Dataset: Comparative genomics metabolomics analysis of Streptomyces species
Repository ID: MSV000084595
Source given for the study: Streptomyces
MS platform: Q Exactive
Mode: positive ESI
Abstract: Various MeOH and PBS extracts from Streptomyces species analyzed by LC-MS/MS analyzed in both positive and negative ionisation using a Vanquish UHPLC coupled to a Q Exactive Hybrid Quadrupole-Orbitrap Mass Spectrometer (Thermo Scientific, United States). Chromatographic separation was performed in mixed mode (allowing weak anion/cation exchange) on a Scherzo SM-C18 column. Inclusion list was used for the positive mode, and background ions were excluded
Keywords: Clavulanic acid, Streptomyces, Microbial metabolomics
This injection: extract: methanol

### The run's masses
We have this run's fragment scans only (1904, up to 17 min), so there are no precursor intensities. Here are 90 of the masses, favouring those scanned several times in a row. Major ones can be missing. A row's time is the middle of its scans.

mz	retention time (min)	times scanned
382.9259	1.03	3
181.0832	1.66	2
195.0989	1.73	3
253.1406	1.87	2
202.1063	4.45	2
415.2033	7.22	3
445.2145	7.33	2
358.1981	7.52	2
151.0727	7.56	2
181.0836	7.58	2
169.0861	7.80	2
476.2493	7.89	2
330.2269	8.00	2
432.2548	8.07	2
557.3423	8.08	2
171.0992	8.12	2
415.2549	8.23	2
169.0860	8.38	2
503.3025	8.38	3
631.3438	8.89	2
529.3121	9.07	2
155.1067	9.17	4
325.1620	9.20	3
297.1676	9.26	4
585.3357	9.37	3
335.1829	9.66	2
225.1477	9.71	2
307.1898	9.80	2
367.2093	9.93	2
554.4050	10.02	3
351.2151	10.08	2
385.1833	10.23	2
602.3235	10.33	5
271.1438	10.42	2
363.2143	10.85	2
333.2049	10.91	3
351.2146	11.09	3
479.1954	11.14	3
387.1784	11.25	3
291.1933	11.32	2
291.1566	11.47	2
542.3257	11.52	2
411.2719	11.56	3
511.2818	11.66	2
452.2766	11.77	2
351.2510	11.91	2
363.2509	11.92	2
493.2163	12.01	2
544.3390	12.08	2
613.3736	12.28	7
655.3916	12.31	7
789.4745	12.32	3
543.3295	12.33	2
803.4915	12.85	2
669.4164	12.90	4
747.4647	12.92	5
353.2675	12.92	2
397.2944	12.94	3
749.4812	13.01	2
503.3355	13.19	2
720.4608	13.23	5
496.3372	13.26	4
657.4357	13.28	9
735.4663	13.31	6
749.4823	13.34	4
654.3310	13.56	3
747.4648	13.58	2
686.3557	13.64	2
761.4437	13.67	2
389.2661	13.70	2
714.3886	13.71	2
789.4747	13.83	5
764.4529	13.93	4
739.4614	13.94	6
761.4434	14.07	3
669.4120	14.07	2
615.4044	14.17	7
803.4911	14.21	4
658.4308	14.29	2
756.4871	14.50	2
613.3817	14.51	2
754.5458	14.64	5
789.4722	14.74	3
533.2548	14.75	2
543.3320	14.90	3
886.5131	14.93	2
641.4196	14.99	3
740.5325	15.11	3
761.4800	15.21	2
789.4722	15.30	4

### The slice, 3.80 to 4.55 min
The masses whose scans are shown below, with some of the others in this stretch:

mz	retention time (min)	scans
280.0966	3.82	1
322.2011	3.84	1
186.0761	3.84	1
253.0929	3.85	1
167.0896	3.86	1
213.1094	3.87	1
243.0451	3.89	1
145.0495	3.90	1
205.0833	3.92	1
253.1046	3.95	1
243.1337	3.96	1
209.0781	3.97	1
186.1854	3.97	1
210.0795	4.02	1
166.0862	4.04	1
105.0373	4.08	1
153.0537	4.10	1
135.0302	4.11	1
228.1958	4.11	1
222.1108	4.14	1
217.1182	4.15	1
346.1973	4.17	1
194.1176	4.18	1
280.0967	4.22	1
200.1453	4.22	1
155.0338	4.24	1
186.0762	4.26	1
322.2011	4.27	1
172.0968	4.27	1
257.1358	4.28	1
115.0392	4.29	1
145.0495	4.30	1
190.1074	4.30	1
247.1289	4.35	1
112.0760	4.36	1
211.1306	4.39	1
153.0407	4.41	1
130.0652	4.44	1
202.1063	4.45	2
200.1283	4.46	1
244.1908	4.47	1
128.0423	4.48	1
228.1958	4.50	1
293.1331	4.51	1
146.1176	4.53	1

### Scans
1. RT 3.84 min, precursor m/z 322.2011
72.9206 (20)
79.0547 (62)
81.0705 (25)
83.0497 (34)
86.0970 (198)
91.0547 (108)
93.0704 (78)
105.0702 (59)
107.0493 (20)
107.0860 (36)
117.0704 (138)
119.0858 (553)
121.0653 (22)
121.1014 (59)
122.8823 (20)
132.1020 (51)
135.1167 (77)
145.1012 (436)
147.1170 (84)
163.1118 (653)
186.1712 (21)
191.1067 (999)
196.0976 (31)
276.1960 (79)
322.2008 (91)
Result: Putatively CFA-L-isoleucine (C18H27NO4, [M+H]+): O=C1CCC2C(C(=O)NC(C(=O)O)C(C)CC)=CC(CC)CC12 The spectrum does not separate it from CCC1CC2C(=O)CCC2C(C(=O)N=C(C(=O)O)C(C)CC)C1. Belongs to Organic acids and derivatives / Carboxylic acids and derivatives.
Peaks: 79.0547 C6H7+; 81.0705 C6H9+; 83.0497 C5H7O+; 86.0970 C5H12N+; 91.0547 C7H7+; 93.0704 C7H9+; 105.0702 C8H9+; 107.0493 C7H7O+; 107.0860 C8H11+; 117.0704 C9H9+; 119.0858 C9H11+; 121.0653 C8H9O+; 121.1014 C9H13+; 132.1020 C6H14NO2+; 135.1167 C10H15+; 145.1012 C11H13+; 147.1170 C11H15+; 163.1118 C11H15O+; 191.1067 C12H15O2+; 276.1960 C17H26NO2+ (CH2O2 lost); 322.2008 C18H28NO4+ (precursor)

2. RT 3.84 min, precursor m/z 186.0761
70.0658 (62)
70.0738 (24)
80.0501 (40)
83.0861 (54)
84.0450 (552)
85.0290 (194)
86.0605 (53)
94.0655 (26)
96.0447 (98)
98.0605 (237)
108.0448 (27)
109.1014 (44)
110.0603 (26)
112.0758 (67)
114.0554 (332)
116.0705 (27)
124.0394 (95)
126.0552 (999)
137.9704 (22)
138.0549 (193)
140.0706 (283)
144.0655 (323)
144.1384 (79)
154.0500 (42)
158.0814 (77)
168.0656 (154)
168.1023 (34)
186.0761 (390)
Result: Level 3: related to the [M+H]+ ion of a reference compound, CC(=O)OCC(NC(C)C(=O)O)C(=O)O, with -H2O2 (-34.0055 Da). That gives C8H11NO4 ([M+H]+). The scaffold is a hypothesis.
Peaks: 70.0658 C4H8N+; 80.0501 C5H6N+; 84.0450 C4H6NO+; 86.0605 C4H8NO+; 94.0655 C6H8N+ (C2H4O4 lost); 98.0605 C5H8NO+ (C3H4O3 lost); 108.0448 C6H6NO+ (C2H6O3 lost); 114.0554 C5H8NO2+ (C3H4O2 lost); 126.0552 C6H8NO2+ (C2H4O2 lost); 140.0706 C7H10NO2+ (CH2O2 lost); 144.0655 C6H10NO3+ (C2H2O lost); 168.0656 C8H10NO3+ (H2O lost); 186.0761 C8H12NO4+ (precursor)

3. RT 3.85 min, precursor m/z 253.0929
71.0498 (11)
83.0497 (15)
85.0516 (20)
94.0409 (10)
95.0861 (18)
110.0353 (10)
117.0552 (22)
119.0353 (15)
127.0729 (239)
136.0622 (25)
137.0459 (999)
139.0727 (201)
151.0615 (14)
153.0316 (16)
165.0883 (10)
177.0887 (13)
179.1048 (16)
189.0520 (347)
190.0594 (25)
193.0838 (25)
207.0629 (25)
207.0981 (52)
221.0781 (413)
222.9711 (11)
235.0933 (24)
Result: Likely formula C10H12N4O4 ([M+H]+, ion C10H13N4O4+).

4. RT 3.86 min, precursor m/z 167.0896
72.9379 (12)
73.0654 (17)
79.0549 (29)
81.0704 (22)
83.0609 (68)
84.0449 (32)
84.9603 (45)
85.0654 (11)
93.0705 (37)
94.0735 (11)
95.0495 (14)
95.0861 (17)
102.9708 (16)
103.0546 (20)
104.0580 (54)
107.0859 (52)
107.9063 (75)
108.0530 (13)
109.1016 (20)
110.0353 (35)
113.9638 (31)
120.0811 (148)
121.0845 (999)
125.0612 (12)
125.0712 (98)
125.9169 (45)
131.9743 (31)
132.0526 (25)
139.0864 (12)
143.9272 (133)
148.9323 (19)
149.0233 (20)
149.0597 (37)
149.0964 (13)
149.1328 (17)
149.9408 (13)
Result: Ion formula probably C9H12NO2+. The selected precursor is its M+1 isotope peak.

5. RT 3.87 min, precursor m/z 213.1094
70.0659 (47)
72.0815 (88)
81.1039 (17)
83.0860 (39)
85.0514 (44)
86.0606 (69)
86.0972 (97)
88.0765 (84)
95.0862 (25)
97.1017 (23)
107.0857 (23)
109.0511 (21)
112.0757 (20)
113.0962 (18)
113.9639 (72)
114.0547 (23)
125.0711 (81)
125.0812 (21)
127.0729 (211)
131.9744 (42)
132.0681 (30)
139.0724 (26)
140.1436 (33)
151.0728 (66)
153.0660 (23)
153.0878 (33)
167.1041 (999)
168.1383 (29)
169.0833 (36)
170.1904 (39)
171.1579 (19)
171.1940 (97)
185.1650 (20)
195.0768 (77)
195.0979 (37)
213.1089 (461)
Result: Ion formula probably C7H13N6O2+. Confidence 0.80. Likely class: Carboxylic acids and derivatives.
Peaks: 70.0659 C4H8N+; 72.0815 C4H10N+; 86.0606 C4H8NO+; 88.0765 C4H10NO+; 167.1041 C6H11N6+ (CH2O2 lost); 213.1089 C7H13N6O2+ (precursor)

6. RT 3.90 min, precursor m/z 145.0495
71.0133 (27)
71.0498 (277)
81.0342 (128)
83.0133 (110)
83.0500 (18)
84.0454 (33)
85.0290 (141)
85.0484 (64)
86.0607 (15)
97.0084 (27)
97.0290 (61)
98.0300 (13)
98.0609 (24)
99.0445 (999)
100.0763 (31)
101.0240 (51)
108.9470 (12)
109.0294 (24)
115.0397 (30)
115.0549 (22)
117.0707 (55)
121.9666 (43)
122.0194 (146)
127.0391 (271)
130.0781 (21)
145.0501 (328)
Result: The ion is C6H9O4+. Confidence 1.00.
Peaks: 71.0498 C4H7O+ (C2H2O3 lost); 81.0342 C5H5O+ (CH2O2 + H2O lost); 83.0133 C4H3O2+ (C2H6O2 lost); 85.0290 C4H5O2+ (C2H4O2 lost); 97.0290 C5H5O2+ (CH4O2 lost); 99.0445 C5H7O2+ (CH2O2 lost); 101.0240 C4H5O3+ (C2H4O lost); 127.0391 C6H7O3+ (H2O lost); 145.0501 C6H9O4+ (precursor)

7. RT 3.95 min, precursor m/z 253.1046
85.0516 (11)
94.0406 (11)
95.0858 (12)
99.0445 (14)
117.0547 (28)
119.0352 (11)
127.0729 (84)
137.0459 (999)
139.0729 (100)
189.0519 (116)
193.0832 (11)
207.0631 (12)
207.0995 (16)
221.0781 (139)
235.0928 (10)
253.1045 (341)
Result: Ion formula probably C9H13N6O3+. Confidence 0.51.
Peaks: 137.0459 C5H5N4O+; 189.0519 C7H5N6O+; 221.0781 C8H9N6O2+ (CH4O lost); 253.1045 C9H13N6O3+ (precursor)

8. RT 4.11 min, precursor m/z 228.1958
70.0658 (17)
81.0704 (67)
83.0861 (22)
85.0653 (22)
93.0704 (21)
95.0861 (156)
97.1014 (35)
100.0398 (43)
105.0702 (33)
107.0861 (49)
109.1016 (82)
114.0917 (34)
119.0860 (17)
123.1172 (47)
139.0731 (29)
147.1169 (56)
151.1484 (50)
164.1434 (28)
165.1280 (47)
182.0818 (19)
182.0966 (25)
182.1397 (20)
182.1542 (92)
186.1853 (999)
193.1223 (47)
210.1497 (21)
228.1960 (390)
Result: Likely formula C13H25NO2 ([M+H]+, ion C13H26NO2+). Confidence 0.92.
Peaks: 81.0704 C6H9+; 95.0861 C7H11+; 100.0398 C4H6NO2+; 107.0861 C8H11+; 109.1016 C8H13+; 123.1172 C9H15+; 147.1169 C11H15+; 151.1484 C11H19+ (C2H7NO2 lost); 165.1280 C11H17O+; 182.1542 C11H20NO+ (C2H6O lost); 186.1853 C11H24NO+ (C2H2O lost); 228.1960 C13H26NO2+ (precursor)
Ranked candidates for C13H25NO2 [M+H]+: N-(9-methyl-8-oxodecyl)acetamide, CC(=O)NCCCCCCCC(=O)C(C)C, p=0.14; N-(10-oxoundecyl)acetamide, CC(=O)CCCCCCCCCNC(C)=O, p=0.13; CCCC(O)CC1CCCC(CC(C)=O)N1, p=0.12; N-(8-oxoundecyl)acetamide, CCCC(=O)CCCCCCCNC(C)=O, p=0.04; not listed, p=0.57

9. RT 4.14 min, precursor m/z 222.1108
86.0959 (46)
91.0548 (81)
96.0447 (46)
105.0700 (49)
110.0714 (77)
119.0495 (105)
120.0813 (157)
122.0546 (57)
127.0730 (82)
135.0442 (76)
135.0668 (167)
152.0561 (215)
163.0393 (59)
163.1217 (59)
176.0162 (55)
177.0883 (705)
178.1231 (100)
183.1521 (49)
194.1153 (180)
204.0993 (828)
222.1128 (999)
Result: Losses from the precursor: CO to 194.1153. By mass alone: 135.0668 C6H7N4+, 105.0700 C8H9+, 96.0447 C5H6NO+.

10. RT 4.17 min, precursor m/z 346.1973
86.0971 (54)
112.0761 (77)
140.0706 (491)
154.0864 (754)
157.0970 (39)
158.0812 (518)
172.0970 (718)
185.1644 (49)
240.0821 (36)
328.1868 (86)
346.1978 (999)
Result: The ion is C15H28N3O6+. Confidence 0.99.
Peaks: 86.0971 C5H12N+; 112.0761 C6H10NO+; 140.0706 C7H10NO2+; 154.0864 C8H12NO2+; 157.0970 C7H13N2O2+; 158.0812 C7H12NO3+; 172.0970 C8H14NO3+; 185.1644 C10H21N2O+; 328.1868 C15H26N3O5+ (H2O lost); 346.1978 C15H28N3O6+ (precursor)

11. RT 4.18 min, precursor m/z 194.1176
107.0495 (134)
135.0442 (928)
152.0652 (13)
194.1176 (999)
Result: The ion is C11H16NO2+. Confidence 0.99.
Peaks: 107.0495 C7H7O+ (C4H9NO lost); 135.0442 C8H7O2+ (C3H9N lost); 194.1176 C11H16NO2+ (precursor)

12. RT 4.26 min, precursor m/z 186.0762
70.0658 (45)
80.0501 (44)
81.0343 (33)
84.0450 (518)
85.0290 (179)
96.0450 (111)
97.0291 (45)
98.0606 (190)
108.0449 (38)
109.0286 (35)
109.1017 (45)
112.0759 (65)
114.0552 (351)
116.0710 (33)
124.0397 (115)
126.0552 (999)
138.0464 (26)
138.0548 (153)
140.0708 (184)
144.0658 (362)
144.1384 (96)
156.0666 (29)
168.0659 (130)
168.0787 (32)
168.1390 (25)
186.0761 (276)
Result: The ion is C8H12NO4+. Confidence 1.00.
Peaks: 70.0658 C4H8N+; 80.0501 C5H6N+; 84.0450 C4H6NO+; 85.0290 C4H5O2+; 96.0450 C5H6NO+ (C3H6O3 lost); 97.0291 C5H5O2+ (C3H7NO2 lost); 98.0606 C5H8NO+ (C3H4O3 lost); 112.0759 C6H10NO+ (C2H2O3 lost); 114.0552 C5H8NO2+ (C3H4O2 lost); 124.0397 C6H6NO2+ (C2H6O2 lost); 126.0552 C6H8NO2+ (C2H4O2 lost); 138.0548 C7H8NO2+ (CH4O2 lost); 140.0708 C7H10NO2+ (CH2O2 lost); 144.0658 C6H10NO3+ (C2H2O lost); 168.0659 C8H10NO3+ (H2O lost); 186.0761 C8H12NO4+ (precursor)

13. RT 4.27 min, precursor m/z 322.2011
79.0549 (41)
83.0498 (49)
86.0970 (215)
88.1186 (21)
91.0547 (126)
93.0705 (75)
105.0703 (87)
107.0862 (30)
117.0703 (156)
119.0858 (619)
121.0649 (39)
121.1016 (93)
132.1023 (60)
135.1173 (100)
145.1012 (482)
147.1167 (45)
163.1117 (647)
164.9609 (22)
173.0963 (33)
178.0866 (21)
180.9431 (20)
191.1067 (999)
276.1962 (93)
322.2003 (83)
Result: Putatively CFA-L-isoleucine (C18H27NO4, [M+H]+): CCC1C=C(C(=O)NC(C(=O)O)C(C)CC)C2CCC(=O)C2C1 Alternative with the same formula: CCC1CC2C(=O)CCC2C(C(=O)N=C(C(=O)O)C(C)CC)C1. Compound class: Organic acids and derivatives / Carboxylic acids and derivatives.
Peaks: 79.0549 C6H7+; 83.0498 C5H7O+; 86.0970 C5H12N+; 91.0547 C7H7+; 93.0705 C7H9+; 105.0703 C8H9+; 107.0862 C8H11+; 117.0703 C9H9+; 119.0858 C9H11+; 121.0649 C8H9O+; 121.1016 C9H13+; 132.1023 C6H14NO2+; 135.1173 C10H15+; 145.1012 C11H13+; 147.1167 C11H15+; 163.1117 C11H15O+; 173.0963 C12H13O+; 191.1067 C12H15O2+; 276.1962 C17H26NO2+ (CH2O2 lost); 322.2003 C18H28NO4+ (precursor)

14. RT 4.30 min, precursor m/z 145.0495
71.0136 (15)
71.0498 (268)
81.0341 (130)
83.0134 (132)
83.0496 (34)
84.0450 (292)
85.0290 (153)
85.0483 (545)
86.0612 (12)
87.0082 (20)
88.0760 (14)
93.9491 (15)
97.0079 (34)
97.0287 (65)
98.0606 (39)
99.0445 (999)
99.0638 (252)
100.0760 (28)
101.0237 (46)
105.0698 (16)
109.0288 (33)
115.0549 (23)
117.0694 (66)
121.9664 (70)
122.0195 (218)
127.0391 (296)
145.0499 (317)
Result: The ion is C6H9O4+. Confidence 1.00.
Peaks: 71.0498 C4H7O+ (C2H2O3 lost); 81.0341 C5H5O+ (CH2O2 + H2O lost); 83.0134 C4H3O2+ (C2H6O2 lost); 85.0290 C4H5O2+ (C2H4O2 lost); 97.0287 C5H5O2+ (CH4O2 lost); 99.0445 C5H7O2+ (CH2O2 lost); 101.0237 C4H5O3+ (C2H4O lost); 127.0391 C6H7O3+ (H2O lost); 145.0499 C6H9O4+ (precursor)

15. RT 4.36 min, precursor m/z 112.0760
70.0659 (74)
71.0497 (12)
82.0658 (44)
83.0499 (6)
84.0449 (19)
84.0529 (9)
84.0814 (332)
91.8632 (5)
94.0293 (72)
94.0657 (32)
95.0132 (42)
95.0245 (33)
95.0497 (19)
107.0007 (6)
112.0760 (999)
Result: Likely formula C6H9NO ([M+H]+, ion C6H10NO+). Confidence 0.74.
Peaks: 70.0659 C4H8N+ (C2H2O lost); 82.0658 C5H8N+ (CH2O lost); 84.0449 C4H6NO+ (C2H4 lost); 84.0814 C5H10N+ (CO lost); 94.0657 C6H8N+ (H2O lost); 95.0497 C6H7O+ (NH3 lost); 112.0760 C6H10NO+ (precursor)

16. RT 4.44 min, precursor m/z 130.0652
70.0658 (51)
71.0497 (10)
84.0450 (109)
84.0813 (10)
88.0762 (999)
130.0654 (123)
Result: Ion formula probably C9H8N+. Another ion of the same compound would help confirm this. Some main peaks are unassigned, so the spectrum may be mixed.

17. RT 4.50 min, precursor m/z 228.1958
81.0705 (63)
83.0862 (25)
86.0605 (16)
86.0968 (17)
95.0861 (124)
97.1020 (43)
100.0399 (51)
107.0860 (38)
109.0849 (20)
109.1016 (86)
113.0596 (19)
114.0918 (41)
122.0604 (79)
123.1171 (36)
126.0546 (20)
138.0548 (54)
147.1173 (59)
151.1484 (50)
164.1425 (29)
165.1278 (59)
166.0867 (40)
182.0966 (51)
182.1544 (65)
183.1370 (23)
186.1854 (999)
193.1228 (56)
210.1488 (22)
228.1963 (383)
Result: Likely formula C13H25NO2 ([M+H]+, ion C13H26NO2+). Confidence 0.91.
Peaks: 81.0705 C6H9+; 95.0861 C7H11+; 97.1020 C7H13+; 100.0399 C4H6NO2+; 109.1016 C8H13+; 114.0918 C6H12NO+; 147.1173 C11H15+; 151.1484 C11H19+ (C2H7NO2 lost); 165.1278 C11H17O+; 182.1544 C11H20NO+ (C2H6O lost); 186.1854 C11H24NO+ (C2H2O lost); 228.1963 C13H26NO2+ (precursor)
Ranked candidates for C13H25NO2 [M+H]+: N-(9-methyl-8-oxodecyl)acetamide, CC(=O)NCCCCCCCC(=O)C(C)C, p=0.14; N-(10-oxoundecyl)acetamide, CC(=O)CCCCCCCCCNC(C)=O, p=0.13; CCCC(O)CC1CCCC(CC(C)=O)N1, p=0.12; N-(8-oxoundecyl)acetamide, CCCC(=O)CCCCCCCNC(C)=O, p=0.04; not listed, p=0.57

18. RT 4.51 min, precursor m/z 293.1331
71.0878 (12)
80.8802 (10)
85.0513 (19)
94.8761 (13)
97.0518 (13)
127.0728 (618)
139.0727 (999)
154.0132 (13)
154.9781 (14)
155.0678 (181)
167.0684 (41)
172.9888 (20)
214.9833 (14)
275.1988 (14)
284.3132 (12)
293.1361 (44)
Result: Unknown.

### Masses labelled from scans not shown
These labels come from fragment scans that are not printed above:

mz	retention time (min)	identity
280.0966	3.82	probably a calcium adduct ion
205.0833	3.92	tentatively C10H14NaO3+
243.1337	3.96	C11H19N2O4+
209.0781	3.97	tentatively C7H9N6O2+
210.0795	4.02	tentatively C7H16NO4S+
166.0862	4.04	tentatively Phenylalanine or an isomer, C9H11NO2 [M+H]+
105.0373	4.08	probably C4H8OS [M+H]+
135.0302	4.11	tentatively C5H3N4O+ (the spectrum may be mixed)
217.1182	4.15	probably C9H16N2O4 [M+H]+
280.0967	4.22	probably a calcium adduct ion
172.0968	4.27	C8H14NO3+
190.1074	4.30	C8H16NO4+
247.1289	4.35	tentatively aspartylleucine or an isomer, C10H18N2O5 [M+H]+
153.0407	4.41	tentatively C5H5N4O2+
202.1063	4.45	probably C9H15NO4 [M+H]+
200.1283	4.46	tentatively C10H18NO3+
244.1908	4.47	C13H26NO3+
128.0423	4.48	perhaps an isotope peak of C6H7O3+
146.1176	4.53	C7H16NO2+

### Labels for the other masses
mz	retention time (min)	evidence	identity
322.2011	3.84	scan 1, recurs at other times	putatively CFA-L-isoleucine or an isomer, C18H27NO4 [M+H]+ (perhaps background, or a peak's tail)
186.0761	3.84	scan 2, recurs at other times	probably C8H11NO4 [M+H]+ (perhaps background, or a peak's tail)
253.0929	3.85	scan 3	probably C10H12N4O4 [M+H]+
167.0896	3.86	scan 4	perhaps an isotope peak of C9H12NO2+
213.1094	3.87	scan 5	tentatively C7H13N6O2+
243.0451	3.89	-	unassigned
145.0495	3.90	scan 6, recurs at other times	C6H9O4+ (perhaps background, or a peak's tail)
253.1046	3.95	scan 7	tentatively C9H13N6O3+
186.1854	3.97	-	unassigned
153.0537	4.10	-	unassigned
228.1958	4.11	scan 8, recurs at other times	probably C13H25NO2 [M+H]+ (perhaps background, or a peak's tail)
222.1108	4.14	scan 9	unassigned
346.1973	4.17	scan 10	C15H28N3O6+
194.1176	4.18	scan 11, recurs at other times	C11H16NO2+ (perhaps background, or a peak's tail)
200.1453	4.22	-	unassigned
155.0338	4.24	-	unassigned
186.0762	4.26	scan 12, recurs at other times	C8H12NO4+ (perhaps background, or a peak's tail)
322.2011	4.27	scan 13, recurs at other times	putatively CFA-L-isoleucine or an isomer, C18H27NO4 [M+H]+ (perhaps background, or a peak's tail)
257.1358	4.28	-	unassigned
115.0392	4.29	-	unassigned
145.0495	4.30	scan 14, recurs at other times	C6H9O4+ (perhaps background, or a peak's tail)
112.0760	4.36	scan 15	probably C6H9NO [M+H]+
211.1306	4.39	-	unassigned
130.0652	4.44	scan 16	tentatively C9H8N+ (the spectrum may be mixed)
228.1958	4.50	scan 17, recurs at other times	probably C13H25NO2 [M+H]+ (perhaps background, or a peak's tail)
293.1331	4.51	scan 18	unassigned